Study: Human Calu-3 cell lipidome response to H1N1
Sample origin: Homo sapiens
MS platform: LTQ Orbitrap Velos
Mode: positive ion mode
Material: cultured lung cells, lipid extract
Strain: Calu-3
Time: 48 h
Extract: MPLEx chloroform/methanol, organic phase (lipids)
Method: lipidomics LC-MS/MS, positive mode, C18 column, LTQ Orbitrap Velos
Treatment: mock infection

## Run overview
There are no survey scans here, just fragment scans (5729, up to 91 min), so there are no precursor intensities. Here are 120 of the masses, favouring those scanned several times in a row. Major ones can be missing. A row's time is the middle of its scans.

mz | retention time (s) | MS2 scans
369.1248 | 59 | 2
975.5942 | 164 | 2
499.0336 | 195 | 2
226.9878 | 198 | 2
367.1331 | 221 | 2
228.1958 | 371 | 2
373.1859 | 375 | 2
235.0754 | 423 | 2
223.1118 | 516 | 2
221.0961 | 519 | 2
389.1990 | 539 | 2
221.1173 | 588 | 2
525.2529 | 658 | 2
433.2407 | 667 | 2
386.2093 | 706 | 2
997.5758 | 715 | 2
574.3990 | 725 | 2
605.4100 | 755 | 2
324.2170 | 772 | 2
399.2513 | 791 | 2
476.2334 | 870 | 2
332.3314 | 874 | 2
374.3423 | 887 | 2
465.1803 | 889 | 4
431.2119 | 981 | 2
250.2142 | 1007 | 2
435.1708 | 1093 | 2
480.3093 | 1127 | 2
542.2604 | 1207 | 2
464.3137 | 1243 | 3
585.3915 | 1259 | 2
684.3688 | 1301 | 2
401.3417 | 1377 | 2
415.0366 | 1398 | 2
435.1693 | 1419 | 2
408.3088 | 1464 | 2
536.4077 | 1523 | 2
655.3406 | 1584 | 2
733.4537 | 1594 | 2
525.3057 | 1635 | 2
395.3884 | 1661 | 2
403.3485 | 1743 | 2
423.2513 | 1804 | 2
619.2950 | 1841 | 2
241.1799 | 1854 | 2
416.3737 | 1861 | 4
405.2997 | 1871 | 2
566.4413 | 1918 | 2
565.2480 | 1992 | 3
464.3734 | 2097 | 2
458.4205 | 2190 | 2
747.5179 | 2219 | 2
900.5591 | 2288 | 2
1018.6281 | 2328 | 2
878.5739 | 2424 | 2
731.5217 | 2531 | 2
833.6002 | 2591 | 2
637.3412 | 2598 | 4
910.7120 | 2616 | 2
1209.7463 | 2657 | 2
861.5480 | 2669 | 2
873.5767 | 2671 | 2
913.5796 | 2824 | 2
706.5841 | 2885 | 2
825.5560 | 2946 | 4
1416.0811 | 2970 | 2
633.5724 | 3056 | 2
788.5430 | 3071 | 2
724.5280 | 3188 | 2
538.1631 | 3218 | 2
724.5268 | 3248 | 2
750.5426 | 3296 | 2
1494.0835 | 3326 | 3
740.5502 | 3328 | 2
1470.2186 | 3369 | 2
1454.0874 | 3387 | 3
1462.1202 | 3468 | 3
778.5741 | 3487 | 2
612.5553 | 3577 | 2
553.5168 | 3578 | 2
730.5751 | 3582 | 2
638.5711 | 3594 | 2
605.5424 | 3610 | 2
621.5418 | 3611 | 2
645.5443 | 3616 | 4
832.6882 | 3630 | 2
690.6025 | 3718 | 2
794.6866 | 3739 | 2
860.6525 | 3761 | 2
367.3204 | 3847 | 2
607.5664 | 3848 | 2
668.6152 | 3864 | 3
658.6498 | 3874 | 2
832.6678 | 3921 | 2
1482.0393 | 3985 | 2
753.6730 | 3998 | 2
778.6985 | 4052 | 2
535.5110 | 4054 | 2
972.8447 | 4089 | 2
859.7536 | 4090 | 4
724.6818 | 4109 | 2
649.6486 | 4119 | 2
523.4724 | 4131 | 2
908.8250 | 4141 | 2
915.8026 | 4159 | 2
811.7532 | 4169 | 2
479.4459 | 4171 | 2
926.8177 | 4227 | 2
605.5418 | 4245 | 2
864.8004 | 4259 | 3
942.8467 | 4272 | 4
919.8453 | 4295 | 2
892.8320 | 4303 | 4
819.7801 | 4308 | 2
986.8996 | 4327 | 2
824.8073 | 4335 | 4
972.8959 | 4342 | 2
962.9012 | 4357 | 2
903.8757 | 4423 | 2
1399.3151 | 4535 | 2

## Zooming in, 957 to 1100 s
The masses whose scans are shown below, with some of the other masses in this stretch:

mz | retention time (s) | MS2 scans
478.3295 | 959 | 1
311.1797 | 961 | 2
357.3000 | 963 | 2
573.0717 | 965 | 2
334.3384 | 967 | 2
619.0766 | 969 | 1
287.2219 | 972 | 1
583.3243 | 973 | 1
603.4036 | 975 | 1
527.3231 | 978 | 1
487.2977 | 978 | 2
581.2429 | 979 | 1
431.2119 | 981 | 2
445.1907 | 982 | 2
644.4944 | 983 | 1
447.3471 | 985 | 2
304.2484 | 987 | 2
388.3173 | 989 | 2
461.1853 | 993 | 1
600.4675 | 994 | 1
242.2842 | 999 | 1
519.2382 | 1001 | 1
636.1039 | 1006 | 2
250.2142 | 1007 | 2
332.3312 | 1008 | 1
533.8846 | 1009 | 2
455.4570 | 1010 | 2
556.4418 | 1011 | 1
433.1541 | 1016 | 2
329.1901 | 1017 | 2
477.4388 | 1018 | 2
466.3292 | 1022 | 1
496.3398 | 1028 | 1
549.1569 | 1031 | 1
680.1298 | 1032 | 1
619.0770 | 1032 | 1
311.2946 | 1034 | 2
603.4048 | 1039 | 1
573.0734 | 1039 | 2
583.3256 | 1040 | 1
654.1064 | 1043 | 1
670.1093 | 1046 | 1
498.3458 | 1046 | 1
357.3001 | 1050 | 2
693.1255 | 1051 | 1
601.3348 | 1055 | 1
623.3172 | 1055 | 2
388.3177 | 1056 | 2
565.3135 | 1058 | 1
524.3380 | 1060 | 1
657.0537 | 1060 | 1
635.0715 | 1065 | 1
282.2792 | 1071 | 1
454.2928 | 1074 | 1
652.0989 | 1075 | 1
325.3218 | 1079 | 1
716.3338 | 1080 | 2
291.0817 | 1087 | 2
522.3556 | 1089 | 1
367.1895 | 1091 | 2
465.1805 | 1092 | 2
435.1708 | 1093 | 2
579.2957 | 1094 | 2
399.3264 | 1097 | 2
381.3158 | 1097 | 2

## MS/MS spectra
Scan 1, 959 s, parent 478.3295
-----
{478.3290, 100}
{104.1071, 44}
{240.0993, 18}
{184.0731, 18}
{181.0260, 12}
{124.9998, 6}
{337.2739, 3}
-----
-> Ranked ion formulas (unconfirmed): C24H49NO6P+, score 0.83. The first would be C24H48NO6P as [M+H]+. Assuming C24H49NO6P+: fragments: 337.2739 C21H37O3+, 240.0993 C8H19NO5P+, 184.0731 C5H15NO4P+, 181.0260 C5H10O5P+, 124.9998 C2H6O4P+, 104.1071 C5H14NO+. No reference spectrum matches.

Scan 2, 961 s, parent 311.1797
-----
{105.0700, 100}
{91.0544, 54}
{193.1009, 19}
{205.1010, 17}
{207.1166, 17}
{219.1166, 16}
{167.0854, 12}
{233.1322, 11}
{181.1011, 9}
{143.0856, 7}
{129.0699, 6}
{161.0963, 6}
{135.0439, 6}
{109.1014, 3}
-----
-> Neutral losses: C6H6 to 233.1322. Ranked ion formulas (unconfirmed): C24H23+, score 0.76; C16H27N2O2S+, score 0.13. Assuming C24H23+: assigned product ions: 233.1322 C18H17+, 219.1166 C17H15+, 207.1166 C16H15+, 205.1010 C16H13+, 193.1009 C15H13+, 181.1011 C14H13+, 167.0854 C13H11+, 143.0856 C11H11+, 129.0699 C10H9+, 105.0700 C8H9+, 91.0544 C7H7+. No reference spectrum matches.

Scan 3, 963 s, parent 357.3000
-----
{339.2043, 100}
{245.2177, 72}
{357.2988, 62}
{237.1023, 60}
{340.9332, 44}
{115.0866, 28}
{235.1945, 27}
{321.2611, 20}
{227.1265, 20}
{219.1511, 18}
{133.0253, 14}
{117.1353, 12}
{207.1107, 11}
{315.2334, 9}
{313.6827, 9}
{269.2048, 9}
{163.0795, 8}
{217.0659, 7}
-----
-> Tentative composition C21H41O4+. A better scan would help confirm this. Some main peaks are unassigned, so the spectrum may be mixed.

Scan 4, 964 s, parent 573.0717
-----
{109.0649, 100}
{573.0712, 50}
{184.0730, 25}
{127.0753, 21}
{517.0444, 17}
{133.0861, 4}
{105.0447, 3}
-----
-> C22H21O18+ fits the precursor's mass; [M+H]+ of C22H20O18. Structure not assigned.
Peak assignments: 109.0649 = C7H9O+ | 127.0753 = C7H11O2+ | 517.0444 = C19H17O17+ (loss of C3H4O) | 573.0712 = C22H21O18+ (precursor)

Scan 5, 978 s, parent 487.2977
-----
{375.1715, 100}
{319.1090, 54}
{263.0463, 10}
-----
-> C29H44O4P+; most likely C29H43O4P as [M+H]+. No structure assigned.
Peak assignments: 263.0463 = C13H12O4P+ | 319.1090 = C17H20O4P+ | 375.1715 = C21H28O4P+
Possible structures for C29H43O4P [M+H]+ (probability): CC(C)(C)c1cc2c(c(C(C)(C)C)c1)OP(=O)(O)Oc1c(cc(C(C)(C)C)cc1C(C)(C)C)C2, p=48% | CC(C)(C)c1ccc2c(C(C)(C)C)c1Cc1c(C(C)(C)C)ccc(c1C(C)(C)C)OP(=O)(O)O2, p=4% | COP1(=O)Oc2c(cc(C(C)(C)C)cc2C(C)(C)C)-c2cc(C(C)(C)C)cc(C(C)(C)C)c2O1, p=4% | CC(C)(C)c1cc2c(c(C(C)(C)C)c1)Cc1c(cc(C(C)(C)C)cc1C(C)(C)C)OP(=O)(O)O2, p=4% | not listed, p=40%

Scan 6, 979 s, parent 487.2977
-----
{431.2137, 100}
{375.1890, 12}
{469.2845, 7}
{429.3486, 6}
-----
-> Composition C29H44O4P+; not identified further. A better scan would help confirm this. Some main peaks are unassigned, so the spectrum may be mixed.

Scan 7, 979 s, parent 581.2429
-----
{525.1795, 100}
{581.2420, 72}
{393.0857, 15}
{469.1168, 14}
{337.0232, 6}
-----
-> Neutral losses: C4H8 to 525.1795. Ranked ion formulas (unconfirmed): C25H41O15+, score 0.84. The first would be C25H40O15 as [M+H]+. Assuming C25H41O15+: assigned ions: 525.1795 C21H33O15+, 469.1168 C17H25O15+, 393.0857 C11H21O15+. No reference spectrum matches.

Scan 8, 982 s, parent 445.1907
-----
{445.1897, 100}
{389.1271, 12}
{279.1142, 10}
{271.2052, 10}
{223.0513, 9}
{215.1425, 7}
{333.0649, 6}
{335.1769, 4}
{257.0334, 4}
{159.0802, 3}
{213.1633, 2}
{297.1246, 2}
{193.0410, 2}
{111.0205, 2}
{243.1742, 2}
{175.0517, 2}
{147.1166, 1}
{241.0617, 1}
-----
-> Neutral losses: C4H8 to 389.1271. Fragments with one fitting formula: 147.1166 C11H15+. Ranked ion formulas (unconfirmed): C21H35O6P2+, score 0.21. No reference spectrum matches.

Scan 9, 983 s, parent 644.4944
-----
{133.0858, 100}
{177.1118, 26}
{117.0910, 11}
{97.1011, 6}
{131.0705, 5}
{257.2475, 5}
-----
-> [M+NH4]+ of C32H66O11; a weak lead is CCCCCCCCCCCCOCCOCCOCCOCCOCCOCCOCCOCCOCCOCCO or something close to it.
Peak assignments: 97.1011 = C7H13+ | 117.0910 = C6H13O2+ | 131.0705 = C6H11O3+ | 133.0858 = C6H13O3+ | 177.1118 = C8H17O4+ | 257.2475 = C16H33O2+

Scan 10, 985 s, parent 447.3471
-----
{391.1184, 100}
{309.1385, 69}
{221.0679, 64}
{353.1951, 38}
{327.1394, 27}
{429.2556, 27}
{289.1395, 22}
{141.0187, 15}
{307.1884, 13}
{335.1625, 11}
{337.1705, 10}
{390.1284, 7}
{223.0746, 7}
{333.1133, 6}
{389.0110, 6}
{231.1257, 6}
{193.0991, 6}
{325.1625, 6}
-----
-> Tentative composition C28H47O4+. Some main peaks are unassigned, so the spectrum may be mixed.

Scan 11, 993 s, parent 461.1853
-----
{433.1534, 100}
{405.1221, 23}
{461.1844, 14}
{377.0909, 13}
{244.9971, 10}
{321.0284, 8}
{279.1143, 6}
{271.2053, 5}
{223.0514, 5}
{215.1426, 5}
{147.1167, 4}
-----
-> Tentative composition C21H35O7P2+. Another ion of the same compound would help confirm this.
Peak assignments: 147.1167 = C11H15+ | 215.1426 = C15H19O+ | 223.0514 = C11H12O3P+ | 244.9971 = C5H11O7P2+ | 271.2053 = C19H27O+ | 279.1143 = C15H20O3P+ | 321.0284 = C11H15O7P2+ | 377.0909 = C15H23O7P2+ (loss of C6H12) | 405.1221 = C17H27O7P2+ (loss of C4H8) | 433.1534 = C19H31O7P2+ (loss of C2H4) | 461.1844 = C21H35O7P2+ (precursor)

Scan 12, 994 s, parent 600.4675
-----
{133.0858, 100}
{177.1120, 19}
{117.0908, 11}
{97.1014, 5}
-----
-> Likely Polidocanol, CCCCCCCCCCCCOCCOCCOCCOCCOCCOCCOCCOCCOCCO or a close isomer (C30H62O10, [M+NH4]+).
Peak assignments: 97.1014 = C7H13+ | 117.0908 = C6H13O2+ | 133.0858 = C6H13O3+ | 177.1120 = C8H17O4+

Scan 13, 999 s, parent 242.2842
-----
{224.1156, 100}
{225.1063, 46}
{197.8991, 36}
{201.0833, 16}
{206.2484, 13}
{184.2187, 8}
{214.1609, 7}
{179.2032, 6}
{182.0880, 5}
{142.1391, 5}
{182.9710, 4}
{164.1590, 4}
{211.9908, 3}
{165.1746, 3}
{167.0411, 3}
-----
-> Composition C16H36N+; not identified further. Some main peaks are unassigned, so the spectrum may be mixed.

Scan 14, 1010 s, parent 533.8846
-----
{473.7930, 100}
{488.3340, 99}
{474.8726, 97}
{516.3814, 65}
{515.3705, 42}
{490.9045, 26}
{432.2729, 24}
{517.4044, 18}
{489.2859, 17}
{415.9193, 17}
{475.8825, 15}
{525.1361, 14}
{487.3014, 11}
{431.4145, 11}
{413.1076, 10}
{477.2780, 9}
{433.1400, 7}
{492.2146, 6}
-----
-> Reads as inorganic or metal-containing ion. A better scan would help confirm this.

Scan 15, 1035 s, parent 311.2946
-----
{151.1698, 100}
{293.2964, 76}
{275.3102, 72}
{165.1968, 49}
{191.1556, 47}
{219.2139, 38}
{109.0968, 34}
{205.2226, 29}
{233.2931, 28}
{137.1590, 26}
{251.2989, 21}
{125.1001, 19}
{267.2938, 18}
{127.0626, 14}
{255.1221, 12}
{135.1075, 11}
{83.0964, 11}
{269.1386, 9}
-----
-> Tentative composition C20H39O2+. Some main peaks are unassigned, so the spectrum may be mixed.

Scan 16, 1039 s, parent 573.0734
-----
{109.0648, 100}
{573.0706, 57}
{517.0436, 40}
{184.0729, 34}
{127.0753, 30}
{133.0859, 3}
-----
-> Fragments with one fitting formula: 127.0753 C7H11O2+, 109.0648 C7H9O+. No formula scored well. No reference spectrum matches.

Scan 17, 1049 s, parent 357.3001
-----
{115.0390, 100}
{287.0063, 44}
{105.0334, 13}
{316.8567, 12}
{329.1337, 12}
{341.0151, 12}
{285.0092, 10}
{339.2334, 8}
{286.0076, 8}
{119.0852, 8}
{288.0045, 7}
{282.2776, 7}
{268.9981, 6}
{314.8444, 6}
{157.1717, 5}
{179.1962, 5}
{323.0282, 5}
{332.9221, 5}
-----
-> C21H41O4+; most likely C21H40O4 as [M+H]+. No structure assigned.
Peak assignments: 105.0334 = C7H5O+ | 115.0390 = C5H7O3+ | 119.0852 = C9H11+

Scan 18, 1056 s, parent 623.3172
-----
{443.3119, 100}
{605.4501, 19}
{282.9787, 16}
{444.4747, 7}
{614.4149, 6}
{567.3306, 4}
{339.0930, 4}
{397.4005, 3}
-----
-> A weak lead: LPI 18:0, C27H53O12P, [M+Na]+. A better scan would help confirm this.

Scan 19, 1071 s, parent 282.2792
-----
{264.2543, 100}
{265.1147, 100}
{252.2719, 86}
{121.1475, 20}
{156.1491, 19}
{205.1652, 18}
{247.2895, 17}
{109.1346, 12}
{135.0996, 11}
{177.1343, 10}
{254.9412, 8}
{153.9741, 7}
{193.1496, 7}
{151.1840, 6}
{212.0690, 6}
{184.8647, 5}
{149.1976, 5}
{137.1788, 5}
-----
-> Tentative composition C18H36NO+.

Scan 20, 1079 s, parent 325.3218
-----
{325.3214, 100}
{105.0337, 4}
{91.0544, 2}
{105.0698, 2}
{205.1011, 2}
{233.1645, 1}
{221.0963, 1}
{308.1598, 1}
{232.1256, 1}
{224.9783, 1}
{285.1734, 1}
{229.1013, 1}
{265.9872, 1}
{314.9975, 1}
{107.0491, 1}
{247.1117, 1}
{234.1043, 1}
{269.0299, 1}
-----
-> Fragments with one fitting formula: 107.0491 C7H7O+, 105.0698 C8H9+, 91.0544 C7H7+. Possible markers: 91.0544 (benzyl or tropylium). Ranked ion formulas (unconfirmed): C20H41N2O+, score 0.14. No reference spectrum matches.

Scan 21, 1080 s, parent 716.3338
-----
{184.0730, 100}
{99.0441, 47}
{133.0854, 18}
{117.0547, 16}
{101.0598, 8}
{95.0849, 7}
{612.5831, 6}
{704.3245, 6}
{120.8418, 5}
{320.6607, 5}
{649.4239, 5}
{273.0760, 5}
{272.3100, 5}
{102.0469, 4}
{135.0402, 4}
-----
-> Fragments with one fitting formula: 117.0547 C5H9O3+, 101.0598 C5H9O2+, 99.0441 C5H7O2+, 95.0849 C7H11+. No formula scored well. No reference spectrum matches.

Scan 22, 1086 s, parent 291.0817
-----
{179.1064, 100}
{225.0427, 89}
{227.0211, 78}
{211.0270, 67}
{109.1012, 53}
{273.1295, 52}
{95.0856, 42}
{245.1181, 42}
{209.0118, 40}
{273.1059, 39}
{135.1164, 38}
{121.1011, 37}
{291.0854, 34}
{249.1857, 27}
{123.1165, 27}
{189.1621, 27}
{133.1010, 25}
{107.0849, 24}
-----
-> Fragments with one fitting formula: 135.1164 C10H15+, 123.1165 C9H15+, 121.1011 C9H13+, 109.1012 C8H13+, 107.0849 C8H11+, 95.0856 C7H11+. No formula scored well. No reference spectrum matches.

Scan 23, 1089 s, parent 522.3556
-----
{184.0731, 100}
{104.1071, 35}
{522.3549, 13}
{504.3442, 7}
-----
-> Fragments are those of a lysophosphatidylcholine. Mass fits LPC 18:1, C26H52NO7P, as [M+H]+. Double-bond position and branching are not determined.
Peak assignments: 104.1071 = C5H14NO+ | 184.0731 = C5H15NO4P+ | 504.3442 = C26H51NO6P+ (loss of H2O) | 522.3549 = C26H53NO7P+ (precursor)

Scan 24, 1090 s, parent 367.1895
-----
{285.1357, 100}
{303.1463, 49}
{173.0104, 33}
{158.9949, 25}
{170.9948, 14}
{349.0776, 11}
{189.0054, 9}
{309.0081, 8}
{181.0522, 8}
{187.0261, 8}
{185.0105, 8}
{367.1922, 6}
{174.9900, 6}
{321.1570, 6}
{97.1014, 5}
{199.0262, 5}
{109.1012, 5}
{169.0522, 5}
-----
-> Fragments with one fitting formula: 109.1012 C8H13+, 97.1014 C7H13+. No formula scored well. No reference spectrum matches.

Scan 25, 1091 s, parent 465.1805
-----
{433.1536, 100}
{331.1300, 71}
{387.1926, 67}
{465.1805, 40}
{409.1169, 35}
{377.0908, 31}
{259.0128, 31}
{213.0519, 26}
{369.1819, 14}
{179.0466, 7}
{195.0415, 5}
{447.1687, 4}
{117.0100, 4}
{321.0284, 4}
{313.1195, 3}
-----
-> Neutral losses: CH4O to 433.1536, C4H8 to 409.1169. Ranked ion formulas (unconfirmed): C20H35O8P2+, score 0.58. The first would be C20H34O8P2 as [M+H]+. Assuming C20H35O8P2+: peaks explained: 447.1687 C20H33O7P2+, 433.1536 C19H31O7P2+, 409.1169 C16H27O8P2+, 377.0908 C15H23O7P2+, 369.1819 C19H30O5P+, 259.0128 C6H13O7P2+, 195.0415 C6H12O5P+, 179.0466 C6H12O4P+. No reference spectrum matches.

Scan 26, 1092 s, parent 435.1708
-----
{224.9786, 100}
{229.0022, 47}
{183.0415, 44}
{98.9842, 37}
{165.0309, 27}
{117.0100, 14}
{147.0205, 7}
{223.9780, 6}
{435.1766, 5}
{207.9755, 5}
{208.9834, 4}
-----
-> Tentative composition C19H33O7P2+. A better scan would help confirm this.

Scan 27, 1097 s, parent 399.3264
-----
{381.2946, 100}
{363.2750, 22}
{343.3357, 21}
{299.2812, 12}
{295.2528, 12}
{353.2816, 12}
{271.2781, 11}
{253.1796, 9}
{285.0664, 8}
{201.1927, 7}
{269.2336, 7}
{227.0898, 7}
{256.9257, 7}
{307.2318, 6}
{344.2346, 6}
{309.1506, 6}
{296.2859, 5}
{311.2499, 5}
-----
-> Composition C27H43O2+; not identified further. A better scan would help confirm this.

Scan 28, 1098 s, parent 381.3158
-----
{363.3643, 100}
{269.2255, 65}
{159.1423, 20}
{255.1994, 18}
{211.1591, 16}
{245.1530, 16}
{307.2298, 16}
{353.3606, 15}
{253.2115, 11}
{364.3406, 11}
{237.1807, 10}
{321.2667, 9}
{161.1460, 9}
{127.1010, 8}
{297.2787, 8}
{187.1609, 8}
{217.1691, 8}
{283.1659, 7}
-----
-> Tentative composition C27H41O+. A better scan would help confirm this.

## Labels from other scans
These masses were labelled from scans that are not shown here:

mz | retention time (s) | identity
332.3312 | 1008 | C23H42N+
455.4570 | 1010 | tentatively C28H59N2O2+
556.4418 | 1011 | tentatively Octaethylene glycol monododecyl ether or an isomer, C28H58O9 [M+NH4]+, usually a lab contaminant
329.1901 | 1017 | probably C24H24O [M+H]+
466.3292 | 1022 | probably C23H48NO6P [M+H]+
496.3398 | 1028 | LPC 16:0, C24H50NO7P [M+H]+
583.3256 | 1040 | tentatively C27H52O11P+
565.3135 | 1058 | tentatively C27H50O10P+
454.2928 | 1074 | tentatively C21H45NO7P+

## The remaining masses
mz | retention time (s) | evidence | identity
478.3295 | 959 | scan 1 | unlabelled
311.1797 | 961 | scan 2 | unlabelled
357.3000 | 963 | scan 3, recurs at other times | tentatively C21H41O4+ (the spectrum may be mixed) (perhaps background, or a peak's tail)
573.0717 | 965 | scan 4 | probably C22H20O18 [M+H]+
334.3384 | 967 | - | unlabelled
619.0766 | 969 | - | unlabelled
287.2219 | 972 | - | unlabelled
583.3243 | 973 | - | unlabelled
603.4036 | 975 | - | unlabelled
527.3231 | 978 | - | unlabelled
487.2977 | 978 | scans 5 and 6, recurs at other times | probably C29H43O4P [M+H]+ (perhaps background, or a peak's tail)
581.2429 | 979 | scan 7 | unlabelled
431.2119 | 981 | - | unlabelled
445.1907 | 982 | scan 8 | unlabelled
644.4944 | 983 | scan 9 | tentatively CCCCCCCCCCCCOCCOCCOCCOCCOCCOCCOCCOCCOCCOCCO or an isomer, C32H66O11 [M+NH4]+, usually a lab contaminant
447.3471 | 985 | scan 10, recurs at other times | tentatively C28H47O4+ (the spectrum may be mixed) (perhaps background, or a peak's tail)
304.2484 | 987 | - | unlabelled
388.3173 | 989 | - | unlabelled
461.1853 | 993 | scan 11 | tentatively C21H35O7P2+
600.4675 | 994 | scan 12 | likely Polidocanol or an isomer, C30H62O10 [M+NH4]+, usually a lab contaminant
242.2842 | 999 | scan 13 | probably C16H36N+ (the spectrum may be mixed)
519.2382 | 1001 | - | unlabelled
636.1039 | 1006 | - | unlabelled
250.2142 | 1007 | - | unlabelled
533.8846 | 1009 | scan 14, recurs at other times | probably an inorganic or metal-containing ion (perhaps background, or a peak's tail)
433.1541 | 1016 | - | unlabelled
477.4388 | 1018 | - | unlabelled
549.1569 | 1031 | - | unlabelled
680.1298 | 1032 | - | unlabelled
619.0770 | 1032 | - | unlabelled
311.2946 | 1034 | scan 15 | tentatively C20H39O2+ (the spectrum may be mixed)
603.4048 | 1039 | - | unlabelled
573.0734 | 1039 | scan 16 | unlabelled
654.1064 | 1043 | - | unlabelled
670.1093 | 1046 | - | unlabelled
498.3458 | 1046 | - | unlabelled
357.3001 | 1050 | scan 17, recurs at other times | probably C21H40O4 [M+H]+ (perhaps background, or a peak's tail)
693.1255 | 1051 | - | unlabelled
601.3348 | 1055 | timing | probably [M+H]+ of the molecule that gives 623.3172 (tentatively LPI 18:0)
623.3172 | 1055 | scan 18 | tentatively LPI 18:0, C27H53O12P [M+Na]+
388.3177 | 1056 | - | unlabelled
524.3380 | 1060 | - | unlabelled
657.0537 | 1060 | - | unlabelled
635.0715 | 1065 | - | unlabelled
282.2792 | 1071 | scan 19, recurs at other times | tentatively C18H36NO+ (perhaps background, or a peak's tail)
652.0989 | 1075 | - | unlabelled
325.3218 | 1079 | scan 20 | unlabelled
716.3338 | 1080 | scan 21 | unlabelled
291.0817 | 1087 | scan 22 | unlabelled
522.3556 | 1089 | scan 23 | LPC 18:1, C26H52NO7P [M+H]+
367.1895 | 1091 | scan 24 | unlabelled
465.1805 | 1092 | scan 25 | unlabelled
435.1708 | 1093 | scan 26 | tentatively C19H33O7P2+
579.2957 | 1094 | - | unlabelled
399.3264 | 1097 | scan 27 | probably C27H43O2+
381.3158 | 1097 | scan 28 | tentatively C27H41O+

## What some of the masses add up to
- At 1055 s, 2 masses probably come from one molecule, tentatively LPI 18:0 (C27H53O12P): 623.3172 [M+Na]+ and 601.3348 [M+H]+.